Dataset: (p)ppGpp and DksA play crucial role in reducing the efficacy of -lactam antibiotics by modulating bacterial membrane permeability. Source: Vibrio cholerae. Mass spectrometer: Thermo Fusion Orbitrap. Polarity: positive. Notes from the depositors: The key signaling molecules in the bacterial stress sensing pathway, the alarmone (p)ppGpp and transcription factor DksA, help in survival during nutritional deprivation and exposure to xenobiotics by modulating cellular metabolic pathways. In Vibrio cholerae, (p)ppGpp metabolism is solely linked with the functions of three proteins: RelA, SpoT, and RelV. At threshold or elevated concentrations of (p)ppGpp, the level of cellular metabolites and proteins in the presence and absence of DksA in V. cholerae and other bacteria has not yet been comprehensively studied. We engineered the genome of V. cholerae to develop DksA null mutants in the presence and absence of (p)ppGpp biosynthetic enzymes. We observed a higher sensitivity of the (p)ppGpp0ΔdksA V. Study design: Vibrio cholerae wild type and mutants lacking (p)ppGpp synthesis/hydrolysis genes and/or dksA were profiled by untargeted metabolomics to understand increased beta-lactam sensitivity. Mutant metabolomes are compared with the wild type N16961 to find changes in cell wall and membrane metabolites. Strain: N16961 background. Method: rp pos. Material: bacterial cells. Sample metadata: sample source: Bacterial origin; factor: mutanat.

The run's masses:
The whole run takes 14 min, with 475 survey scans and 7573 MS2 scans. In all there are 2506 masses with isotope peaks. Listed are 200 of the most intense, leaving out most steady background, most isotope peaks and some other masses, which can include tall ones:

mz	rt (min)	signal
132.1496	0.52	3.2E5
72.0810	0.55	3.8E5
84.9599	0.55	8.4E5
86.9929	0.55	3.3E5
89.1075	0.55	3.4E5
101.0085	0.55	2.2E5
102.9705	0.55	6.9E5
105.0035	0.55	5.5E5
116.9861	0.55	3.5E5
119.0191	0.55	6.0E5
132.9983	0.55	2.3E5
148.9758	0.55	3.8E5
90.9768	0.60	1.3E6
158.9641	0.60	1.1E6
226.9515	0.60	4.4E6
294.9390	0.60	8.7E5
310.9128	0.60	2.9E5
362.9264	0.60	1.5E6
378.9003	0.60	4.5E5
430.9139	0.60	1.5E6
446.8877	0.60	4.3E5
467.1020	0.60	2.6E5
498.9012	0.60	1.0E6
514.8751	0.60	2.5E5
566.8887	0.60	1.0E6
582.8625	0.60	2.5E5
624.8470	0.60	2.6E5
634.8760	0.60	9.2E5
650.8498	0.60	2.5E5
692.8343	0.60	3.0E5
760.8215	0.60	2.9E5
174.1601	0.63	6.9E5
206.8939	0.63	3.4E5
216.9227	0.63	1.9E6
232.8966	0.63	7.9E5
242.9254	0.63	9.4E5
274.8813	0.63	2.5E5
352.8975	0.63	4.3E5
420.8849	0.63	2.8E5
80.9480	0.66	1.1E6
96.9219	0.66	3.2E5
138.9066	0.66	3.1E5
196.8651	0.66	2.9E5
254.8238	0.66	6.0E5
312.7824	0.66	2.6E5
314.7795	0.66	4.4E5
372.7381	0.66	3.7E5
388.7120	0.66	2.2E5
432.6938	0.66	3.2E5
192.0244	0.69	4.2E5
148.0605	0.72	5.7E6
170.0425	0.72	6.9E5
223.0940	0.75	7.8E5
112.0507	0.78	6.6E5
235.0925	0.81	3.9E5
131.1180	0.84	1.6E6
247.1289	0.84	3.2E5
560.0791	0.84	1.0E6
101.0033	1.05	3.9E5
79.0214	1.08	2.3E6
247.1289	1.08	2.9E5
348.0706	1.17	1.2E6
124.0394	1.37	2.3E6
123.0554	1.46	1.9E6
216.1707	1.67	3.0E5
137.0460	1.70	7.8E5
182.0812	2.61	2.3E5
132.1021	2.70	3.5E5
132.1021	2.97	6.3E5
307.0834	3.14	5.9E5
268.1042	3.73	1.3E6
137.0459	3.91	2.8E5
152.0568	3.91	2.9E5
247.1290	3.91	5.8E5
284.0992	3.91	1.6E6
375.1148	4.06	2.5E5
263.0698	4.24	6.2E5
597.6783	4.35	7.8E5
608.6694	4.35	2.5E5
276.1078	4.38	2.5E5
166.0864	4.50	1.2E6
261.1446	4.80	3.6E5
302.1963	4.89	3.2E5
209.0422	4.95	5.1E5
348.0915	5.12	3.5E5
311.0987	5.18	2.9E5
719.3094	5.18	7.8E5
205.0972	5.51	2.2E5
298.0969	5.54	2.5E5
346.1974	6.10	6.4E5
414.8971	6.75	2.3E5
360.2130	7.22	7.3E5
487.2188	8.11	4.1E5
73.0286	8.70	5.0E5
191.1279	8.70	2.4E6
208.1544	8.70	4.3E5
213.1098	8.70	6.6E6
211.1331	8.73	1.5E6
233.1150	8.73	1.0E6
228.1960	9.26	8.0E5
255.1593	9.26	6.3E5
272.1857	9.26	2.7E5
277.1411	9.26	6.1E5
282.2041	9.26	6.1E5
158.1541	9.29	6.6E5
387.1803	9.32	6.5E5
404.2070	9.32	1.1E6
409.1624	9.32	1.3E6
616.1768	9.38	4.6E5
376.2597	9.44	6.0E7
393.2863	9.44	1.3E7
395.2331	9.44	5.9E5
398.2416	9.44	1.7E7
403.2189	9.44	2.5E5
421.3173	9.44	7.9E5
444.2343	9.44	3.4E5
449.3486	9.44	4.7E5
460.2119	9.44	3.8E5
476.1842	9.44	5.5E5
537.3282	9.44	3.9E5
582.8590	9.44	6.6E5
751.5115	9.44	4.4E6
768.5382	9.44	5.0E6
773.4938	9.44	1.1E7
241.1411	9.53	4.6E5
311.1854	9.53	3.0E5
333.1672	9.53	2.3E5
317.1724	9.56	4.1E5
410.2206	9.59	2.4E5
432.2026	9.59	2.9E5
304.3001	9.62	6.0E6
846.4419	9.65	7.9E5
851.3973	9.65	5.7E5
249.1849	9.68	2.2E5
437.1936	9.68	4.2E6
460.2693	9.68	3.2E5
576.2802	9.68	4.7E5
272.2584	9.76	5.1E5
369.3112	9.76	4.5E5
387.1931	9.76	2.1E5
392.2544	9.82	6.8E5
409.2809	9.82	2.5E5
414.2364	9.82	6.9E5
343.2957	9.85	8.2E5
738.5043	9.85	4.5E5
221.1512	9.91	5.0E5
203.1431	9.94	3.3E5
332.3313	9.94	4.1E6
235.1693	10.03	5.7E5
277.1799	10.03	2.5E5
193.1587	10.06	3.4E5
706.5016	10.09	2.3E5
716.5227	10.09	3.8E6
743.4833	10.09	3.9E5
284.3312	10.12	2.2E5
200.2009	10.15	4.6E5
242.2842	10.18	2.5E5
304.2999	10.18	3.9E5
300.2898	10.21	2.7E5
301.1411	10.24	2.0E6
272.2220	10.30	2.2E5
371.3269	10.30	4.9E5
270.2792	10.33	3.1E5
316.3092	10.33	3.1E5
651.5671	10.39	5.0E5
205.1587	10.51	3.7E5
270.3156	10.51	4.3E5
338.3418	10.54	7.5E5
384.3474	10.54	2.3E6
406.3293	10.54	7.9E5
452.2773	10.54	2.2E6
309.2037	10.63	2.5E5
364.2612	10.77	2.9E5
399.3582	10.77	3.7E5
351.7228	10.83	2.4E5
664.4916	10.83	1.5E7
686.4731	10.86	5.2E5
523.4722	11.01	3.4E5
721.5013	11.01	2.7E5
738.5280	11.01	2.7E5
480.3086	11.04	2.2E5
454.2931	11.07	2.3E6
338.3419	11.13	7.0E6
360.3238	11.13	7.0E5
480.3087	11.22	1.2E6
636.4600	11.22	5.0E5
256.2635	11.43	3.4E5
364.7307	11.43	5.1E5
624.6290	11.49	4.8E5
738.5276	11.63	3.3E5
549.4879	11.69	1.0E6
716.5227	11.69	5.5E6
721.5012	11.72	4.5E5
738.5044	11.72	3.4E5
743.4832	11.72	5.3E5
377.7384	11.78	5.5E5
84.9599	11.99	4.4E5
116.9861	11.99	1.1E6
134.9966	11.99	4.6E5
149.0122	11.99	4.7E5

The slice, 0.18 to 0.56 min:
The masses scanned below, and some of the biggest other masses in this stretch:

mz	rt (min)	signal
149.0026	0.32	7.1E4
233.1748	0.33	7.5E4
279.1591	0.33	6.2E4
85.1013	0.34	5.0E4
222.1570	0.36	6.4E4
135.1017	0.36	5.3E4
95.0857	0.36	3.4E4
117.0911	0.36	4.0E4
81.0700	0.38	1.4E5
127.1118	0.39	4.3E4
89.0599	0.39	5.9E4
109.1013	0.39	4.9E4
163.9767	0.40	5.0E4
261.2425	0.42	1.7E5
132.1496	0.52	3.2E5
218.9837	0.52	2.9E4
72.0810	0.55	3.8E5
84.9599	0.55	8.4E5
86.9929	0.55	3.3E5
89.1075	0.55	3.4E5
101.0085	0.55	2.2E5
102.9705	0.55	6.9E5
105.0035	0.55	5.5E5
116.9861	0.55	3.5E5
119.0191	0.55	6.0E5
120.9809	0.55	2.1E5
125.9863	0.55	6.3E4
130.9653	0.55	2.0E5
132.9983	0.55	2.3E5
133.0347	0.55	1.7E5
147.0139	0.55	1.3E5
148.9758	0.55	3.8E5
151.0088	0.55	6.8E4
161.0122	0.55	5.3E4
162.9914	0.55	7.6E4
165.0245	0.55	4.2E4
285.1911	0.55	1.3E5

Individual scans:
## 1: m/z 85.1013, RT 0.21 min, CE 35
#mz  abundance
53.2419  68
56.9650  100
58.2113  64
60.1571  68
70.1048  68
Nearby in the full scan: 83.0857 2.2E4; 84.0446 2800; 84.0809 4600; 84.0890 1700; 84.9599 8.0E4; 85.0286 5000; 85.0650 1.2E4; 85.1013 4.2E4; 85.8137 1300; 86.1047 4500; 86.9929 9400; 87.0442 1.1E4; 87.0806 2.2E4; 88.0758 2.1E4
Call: The ion is C6H13+. A better scan would help confirm this. Much of the strong signal is not assigned to this ion. The spectrum may be mixed.

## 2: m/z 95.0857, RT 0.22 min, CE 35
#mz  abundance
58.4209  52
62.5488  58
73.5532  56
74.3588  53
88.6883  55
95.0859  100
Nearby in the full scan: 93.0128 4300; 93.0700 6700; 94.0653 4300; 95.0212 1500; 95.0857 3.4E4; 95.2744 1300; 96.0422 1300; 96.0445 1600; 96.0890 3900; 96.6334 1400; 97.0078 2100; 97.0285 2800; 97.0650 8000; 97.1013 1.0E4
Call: Best ion formula, uncertain: C7H11+. A better scan would help confirm this. Much of the strong signal is not assigned to this ion.

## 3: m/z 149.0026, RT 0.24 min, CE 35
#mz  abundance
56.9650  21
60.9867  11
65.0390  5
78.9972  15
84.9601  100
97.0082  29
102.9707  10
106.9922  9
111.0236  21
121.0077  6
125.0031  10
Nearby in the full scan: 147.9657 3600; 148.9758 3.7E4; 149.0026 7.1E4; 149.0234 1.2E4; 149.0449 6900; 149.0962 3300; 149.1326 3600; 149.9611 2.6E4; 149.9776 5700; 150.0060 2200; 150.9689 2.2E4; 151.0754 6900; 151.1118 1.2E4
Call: Likely calcium adduct ion: CaC5H5N2O+. (p = 0.70)

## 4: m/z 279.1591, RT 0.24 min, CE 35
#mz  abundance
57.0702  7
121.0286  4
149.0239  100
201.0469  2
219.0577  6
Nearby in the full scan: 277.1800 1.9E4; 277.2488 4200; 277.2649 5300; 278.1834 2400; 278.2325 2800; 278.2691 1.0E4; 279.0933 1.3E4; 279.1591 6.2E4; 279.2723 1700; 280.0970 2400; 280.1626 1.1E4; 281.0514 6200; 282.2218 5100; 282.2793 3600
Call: Likely Dibutyl phthalate, CCCCOC(=O)c1ccccc1C(=O)OCCCC or a close isomer (C16H22O4, [M+H]+). (p = 0.82). Class: Benzene and substituted derivatives.
Annotated peaks:
  57.0702 C4H9+
  121.0286 C7H5O2+
  149.0239 C8H5O3+

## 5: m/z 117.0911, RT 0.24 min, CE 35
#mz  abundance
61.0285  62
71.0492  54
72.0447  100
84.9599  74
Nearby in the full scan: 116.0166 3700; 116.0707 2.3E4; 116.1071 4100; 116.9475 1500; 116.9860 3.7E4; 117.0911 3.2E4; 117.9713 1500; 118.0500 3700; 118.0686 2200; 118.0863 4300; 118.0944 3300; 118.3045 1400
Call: C6H13O2+; most likely C6H12O2 as [M+H]+. No structure assigned. Much of the strong signal is not assigned to this ion. The spectrum may be mixed.

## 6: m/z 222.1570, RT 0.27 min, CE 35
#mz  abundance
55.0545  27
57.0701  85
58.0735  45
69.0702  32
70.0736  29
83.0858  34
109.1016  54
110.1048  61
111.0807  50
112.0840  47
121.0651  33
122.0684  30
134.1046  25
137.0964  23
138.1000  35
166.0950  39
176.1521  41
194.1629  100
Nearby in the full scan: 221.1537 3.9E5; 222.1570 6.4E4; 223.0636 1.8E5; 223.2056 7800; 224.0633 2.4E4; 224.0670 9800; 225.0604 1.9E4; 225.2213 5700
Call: The ion is C14H21O2+. The selected precursor is its M+1 isotope peak.

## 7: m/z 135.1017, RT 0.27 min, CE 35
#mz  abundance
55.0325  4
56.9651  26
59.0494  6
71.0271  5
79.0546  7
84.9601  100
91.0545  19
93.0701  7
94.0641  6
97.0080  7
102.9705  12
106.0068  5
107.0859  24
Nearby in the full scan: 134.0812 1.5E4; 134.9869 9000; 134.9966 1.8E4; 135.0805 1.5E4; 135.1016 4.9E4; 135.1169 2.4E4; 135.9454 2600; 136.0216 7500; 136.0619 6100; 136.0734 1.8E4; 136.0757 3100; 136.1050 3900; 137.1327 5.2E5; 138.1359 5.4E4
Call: Best ion formula, uncertain: C6H15O3+. Much of the strong signal is not assigned to this ion. The spectrum may be mixed.

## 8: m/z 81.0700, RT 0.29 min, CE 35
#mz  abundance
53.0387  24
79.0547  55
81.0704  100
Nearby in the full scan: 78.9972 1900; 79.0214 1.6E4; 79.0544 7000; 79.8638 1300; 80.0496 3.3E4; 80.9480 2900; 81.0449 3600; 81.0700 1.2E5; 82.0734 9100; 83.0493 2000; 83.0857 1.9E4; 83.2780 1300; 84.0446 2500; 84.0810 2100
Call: The ion is C6H9+.

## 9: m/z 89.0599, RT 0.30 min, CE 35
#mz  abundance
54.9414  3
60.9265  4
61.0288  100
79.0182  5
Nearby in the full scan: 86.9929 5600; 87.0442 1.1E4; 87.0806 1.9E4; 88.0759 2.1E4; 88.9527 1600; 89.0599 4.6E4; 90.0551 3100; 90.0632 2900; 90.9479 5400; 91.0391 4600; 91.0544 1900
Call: C4H9O2+; most likely C4H8O2 as [M+H]+. No structure assigned. (p = 0.77).
Annotated peaks:
  61.0288 C2H5O2+
Possible structures for C4H8O2 [M+H]+ (probability):
  32% Ethyl acetate, CCOC(C)=O
  11% Isopropyl formate, CC(C)OC=O
  4% 1,3-Dioxane, C1COCOC1
  53% other

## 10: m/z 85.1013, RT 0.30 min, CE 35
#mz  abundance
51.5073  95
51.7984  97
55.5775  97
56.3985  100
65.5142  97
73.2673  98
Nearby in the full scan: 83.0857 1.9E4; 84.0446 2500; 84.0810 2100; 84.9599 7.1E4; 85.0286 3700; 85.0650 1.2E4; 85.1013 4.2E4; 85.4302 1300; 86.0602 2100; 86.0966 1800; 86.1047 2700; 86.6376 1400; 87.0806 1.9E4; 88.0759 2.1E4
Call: The ion is C6H13+. A better scan would help confirm this. Much of the strong signal is not assigned to this ion. The spectrum may be mixed.

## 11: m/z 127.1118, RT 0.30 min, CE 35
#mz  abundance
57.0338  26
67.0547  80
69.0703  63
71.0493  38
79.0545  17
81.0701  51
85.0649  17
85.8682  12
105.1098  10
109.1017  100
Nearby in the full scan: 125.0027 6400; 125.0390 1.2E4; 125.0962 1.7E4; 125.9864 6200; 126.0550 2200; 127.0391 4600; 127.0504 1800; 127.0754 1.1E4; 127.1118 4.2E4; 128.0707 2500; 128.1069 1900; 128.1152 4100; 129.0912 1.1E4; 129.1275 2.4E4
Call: C8H15O+; most likely C8H14O as [M+H]+. No structure assigned. (p = 0.92).
Annotated peaks:
  57.0338 C3H5O+
  67.0547 C5H7+
  69.0703 C5H9+
  71.0493 C4H7O+
  79.0545 C6H7+
  81.0701 C6H9+
  85.0649 C5H9O+
  109.1017 C8H13+

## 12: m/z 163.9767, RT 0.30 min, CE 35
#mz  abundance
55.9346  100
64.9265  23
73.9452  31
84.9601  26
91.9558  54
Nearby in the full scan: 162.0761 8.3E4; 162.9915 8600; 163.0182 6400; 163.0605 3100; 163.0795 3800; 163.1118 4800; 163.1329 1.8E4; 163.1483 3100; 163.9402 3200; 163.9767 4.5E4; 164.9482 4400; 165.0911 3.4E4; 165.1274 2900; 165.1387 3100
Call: Likely inorganic or metal-containing ion. (p = 0.80)

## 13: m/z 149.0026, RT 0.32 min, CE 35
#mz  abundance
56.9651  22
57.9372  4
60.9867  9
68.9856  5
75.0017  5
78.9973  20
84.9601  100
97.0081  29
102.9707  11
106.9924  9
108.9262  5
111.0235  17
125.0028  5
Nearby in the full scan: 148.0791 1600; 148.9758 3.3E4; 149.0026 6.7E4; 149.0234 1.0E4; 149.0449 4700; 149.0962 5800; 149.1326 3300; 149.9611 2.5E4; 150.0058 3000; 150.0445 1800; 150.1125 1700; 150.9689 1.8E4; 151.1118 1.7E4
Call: Likely calcium adduct ion: CaC5H5N2O+. (p = 0.70)

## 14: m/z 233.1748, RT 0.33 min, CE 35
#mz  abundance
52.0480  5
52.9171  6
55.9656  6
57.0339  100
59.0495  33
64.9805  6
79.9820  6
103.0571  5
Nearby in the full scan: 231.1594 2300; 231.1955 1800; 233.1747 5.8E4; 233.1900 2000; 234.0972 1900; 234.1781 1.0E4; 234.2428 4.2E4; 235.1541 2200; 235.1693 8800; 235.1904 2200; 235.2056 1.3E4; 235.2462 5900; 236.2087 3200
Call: The ion is C12H25O4+. (p = 0.91).
Annotated peaks:
  57.0339 C3H5O+
  59.0495 C3H7O+
Possible structures (probability):
  6% Tetrapropylene glycol, CC(O)COC(C)COC(C)COC(C)CO as [M+H-H2O]+
  4% 3-[3-(3-prop-2-enoxypropoxy)propoxy]propan-1-ol, C=CCOCCCOCCCOCCCO as [M+H]+
  3% CC=COC(C)COCC(C)OCC(C)O as [M+H]+ (in silico)
  87% other

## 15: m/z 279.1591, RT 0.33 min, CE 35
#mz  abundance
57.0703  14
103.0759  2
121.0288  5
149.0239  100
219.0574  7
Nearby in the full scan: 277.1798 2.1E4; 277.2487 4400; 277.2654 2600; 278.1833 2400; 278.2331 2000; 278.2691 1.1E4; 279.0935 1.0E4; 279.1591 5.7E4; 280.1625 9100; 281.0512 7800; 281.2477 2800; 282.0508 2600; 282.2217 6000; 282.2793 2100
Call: Likely Dibutyl phthalate, CCCCOC(=O)c1ccccc1C(=O)OCCCC or a close isomer (C16H22O4, [M+H]+). (p = 0.81). Class: Benzene and substituted derivatives.
Annotated peaks:
  57.0703 C4H9+
  121.0288 C7H5O2+
  149.0239 C8H5O3+

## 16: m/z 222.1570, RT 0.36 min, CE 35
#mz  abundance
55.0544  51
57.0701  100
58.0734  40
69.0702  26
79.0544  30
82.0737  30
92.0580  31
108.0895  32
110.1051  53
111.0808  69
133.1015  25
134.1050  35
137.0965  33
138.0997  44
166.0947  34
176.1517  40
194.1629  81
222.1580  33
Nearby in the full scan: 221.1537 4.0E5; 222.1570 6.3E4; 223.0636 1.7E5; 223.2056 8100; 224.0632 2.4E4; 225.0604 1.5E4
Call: The ion is C14H21O2+. The selected precursor is its M+1 isotope peak.

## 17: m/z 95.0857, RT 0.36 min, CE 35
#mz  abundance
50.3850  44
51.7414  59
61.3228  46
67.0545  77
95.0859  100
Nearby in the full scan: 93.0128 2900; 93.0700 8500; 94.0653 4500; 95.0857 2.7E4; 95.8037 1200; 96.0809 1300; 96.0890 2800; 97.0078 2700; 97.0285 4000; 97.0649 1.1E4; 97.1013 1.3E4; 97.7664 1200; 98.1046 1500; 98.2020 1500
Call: Best ion formula, uncertain: C7H11+. A better scan would help confirm this.

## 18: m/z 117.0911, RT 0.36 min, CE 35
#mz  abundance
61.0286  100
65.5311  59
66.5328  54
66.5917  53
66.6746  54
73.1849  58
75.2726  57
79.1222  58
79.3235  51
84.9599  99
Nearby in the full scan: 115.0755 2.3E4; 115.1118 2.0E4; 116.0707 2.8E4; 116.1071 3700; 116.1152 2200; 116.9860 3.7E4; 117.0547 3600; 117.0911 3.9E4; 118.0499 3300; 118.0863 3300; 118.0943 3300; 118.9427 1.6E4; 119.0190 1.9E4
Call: The ion is C6H13O2+. Much of the strong signal is not assigned to this ion. The spectrum may be mixed.

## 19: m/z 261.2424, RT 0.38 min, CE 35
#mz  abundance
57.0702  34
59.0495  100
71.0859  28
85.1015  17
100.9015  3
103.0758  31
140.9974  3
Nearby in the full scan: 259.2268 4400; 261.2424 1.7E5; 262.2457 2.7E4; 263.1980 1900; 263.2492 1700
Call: C15H33O3+; most likely C15H32O3 as [M+H]+. No structure assigned. (p = 0.97).
Annotated peaks:
  57.0702 C4H9+
  59.0495 C3H7O+
  71.0859 C5H11+
  85.1015 C6H13+
  103.0758 C5H11O2+
Possible structures for C15H32O3 [M+H]+ (probability):
  45% 1-[2-(2-methoxyethoxy)ethoxy]decane, CCCCCCCCCCOCCOCCOC
  55% other

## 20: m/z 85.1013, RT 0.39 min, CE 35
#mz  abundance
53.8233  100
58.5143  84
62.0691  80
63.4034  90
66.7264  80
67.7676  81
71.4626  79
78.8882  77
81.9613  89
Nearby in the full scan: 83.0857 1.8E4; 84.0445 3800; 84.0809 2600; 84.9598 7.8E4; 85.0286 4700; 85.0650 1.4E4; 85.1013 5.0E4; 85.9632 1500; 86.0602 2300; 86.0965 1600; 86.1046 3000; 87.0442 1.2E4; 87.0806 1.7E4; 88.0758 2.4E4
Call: The ion is C6H13+. Much of the strong signal is not assigned to this ion. The spectrum may be mixed.

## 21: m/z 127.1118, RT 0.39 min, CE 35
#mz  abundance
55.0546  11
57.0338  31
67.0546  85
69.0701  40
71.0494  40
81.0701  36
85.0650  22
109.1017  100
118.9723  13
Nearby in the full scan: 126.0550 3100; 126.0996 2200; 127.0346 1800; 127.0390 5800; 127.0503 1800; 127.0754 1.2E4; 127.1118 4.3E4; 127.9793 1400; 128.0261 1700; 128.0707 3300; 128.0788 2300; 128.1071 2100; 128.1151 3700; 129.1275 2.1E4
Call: C8H15O+; most likely C8H14O as [M+H]+. No structure assigned. (p = 0.92).
Annotated peaks:
  55.0546 C4H7+
  57.0338 C3H5O+
  67.0546 C5H7+
  69.0701 C5H9+
  71.0494 C4H7O+
  81.0701 C6H9+
  85.0650 C5H9O+
  109.1017 C8H13+

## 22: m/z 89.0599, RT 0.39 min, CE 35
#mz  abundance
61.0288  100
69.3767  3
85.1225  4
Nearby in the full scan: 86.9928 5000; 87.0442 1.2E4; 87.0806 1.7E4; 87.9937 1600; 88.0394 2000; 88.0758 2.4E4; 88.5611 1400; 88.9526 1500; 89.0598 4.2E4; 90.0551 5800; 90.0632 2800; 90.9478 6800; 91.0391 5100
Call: The ion is C4H9O2+. A better scan would help confirm this. (p = 0.98).
Annotated peaks:
  61.0288 C2H5O2+
Possible structures for C4H8O2 [M+H]+ (probability):
  27% Ethyl acetate, CCOC(C)=O
  73% other

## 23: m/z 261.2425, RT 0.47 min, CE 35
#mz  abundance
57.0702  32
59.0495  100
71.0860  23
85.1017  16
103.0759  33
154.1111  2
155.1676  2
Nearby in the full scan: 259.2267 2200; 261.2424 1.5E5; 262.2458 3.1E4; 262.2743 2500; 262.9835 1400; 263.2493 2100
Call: C15H33O3+; most likely C15H32O3 as [M+H]+. No structure assigned. (p = 0.97). Class: Organooxygen compounds.
Annotated peaks:
  57.0702 C4H9+
  59.0495 C3H7O+
  71.0860 C5H11+
  85.1017 C6H13+
  103.0759 C5H11O2+
Possible structures for C15H32O3 [M+H]+ (probability):
  45% 1-[2-(2-methoxyethoxy)ethoxy]decane, CCCCCCCCCCOCCOCCOC
  55% other

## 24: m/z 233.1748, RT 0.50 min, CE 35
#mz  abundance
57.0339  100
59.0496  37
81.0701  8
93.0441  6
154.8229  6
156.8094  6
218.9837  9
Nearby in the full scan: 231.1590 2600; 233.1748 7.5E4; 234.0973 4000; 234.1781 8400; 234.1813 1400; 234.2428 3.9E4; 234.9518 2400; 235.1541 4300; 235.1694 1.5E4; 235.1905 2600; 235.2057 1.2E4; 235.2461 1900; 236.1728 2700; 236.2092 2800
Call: The ion is C12H25O4+. (p = 0.98).
Annotated peaks:
  57.0339 C3H5O+
  59.0496 C3H7O+
  81.0701 C6H9+
Possible structures (probability):
  5% C=CCOCC(C)OCC(C)OCC(C)O as [M+H]+
  5% Tetrapropylene glycol, CC(O)COC(C)COC(C)COC(C)CO as [M+H-H2O]+
  90% other

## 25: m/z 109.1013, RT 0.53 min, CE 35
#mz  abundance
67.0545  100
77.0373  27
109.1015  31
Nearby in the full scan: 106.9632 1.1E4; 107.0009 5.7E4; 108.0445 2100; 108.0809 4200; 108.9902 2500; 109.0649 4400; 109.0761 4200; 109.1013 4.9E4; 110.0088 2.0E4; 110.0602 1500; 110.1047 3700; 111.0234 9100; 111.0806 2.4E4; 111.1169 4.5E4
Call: The ion is C8H13+. A better scan would help confirm this. (p = 0.98).
Annotated peaks:
  67.0545 C5H7+
  109.1015 C8H13+ (precursor)

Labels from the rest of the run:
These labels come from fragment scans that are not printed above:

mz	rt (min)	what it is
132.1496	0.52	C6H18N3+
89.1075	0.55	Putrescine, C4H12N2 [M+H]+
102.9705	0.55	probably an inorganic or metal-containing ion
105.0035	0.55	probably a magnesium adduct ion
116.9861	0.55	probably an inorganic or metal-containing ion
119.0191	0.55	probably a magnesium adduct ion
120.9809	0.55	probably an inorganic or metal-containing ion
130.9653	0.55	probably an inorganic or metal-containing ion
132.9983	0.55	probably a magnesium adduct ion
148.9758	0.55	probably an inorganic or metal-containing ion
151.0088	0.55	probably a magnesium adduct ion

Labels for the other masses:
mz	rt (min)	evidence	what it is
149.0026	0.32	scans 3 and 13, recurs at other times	probably a calcium adduct ion (perhaps background, or a peak's tail)
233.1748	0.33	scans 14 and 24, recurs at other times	C12H25O4+ (perhaps background, or a peak's tail)
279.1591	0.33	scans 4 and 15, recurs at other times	likely Dibutyl phthalate or an isomer, C16H22O4 [M+H]+, usually a lab contaminant (perhaps background, or a peak's tail)
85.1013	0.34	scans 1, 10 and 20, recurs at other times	probably C6H13+ (the spectrum may be mixed) (perhaps background, or a peak's tail)
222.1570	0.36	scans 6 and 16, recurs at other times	perhaps an isotope peak of C14H21O2+ (perhaps background, or a peak's tail)
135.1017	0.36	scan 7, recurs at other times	tentatively C6H15O3+ (the spectrum may be mixed) (perhaps background, or a peak's tail)
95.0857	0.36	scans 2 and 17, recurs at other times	tentatively C7H11+ (the spectrum may be mixed) (perhaps background, or a peak's tail)
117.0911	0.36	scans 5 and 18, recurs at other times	probably C6H12O2 [M+H]+ (the spectrum may be mixed) (perhaps background, or a peak's tail)
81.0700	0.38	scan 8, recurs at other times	probably C6H9+ (perhaps background, or a peak's tail)
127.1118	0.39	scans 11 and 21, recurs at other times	probably C8H14O [M+H]+ (perhaps background, or a peak's tail)
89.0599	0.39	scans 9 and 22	probably C4H8O2 [M+H]+
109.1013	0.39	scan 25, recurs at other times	probably C8H13+ (perhaps background, or a peak's tail)
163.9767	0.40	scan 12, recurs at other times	probably an inorganic or metal-containing ion (perhaps background, or a peak's tail)
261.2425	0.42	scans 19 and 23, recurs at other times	probably C15H32O3 [M+H]+ (perhaps background, or a peak's tail)
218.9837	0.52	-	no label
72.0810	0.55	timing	probably [M+H-NH3]+ of the molecule that gives 89.1075 (Putrescine)
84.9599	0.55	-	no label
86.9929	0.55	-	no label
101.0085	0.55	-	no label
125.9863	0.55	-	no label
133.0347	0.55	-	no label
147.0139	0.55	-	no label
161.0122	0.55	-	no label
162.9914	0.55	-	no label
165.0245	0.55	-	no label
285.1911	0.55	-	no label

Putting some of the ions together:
- At 0.55 min, 2 masses probably come from one molecule, Putrescine (C4H12N2): 89.1075 [M+H]+ and 72.0810 [M+H-NH3]+.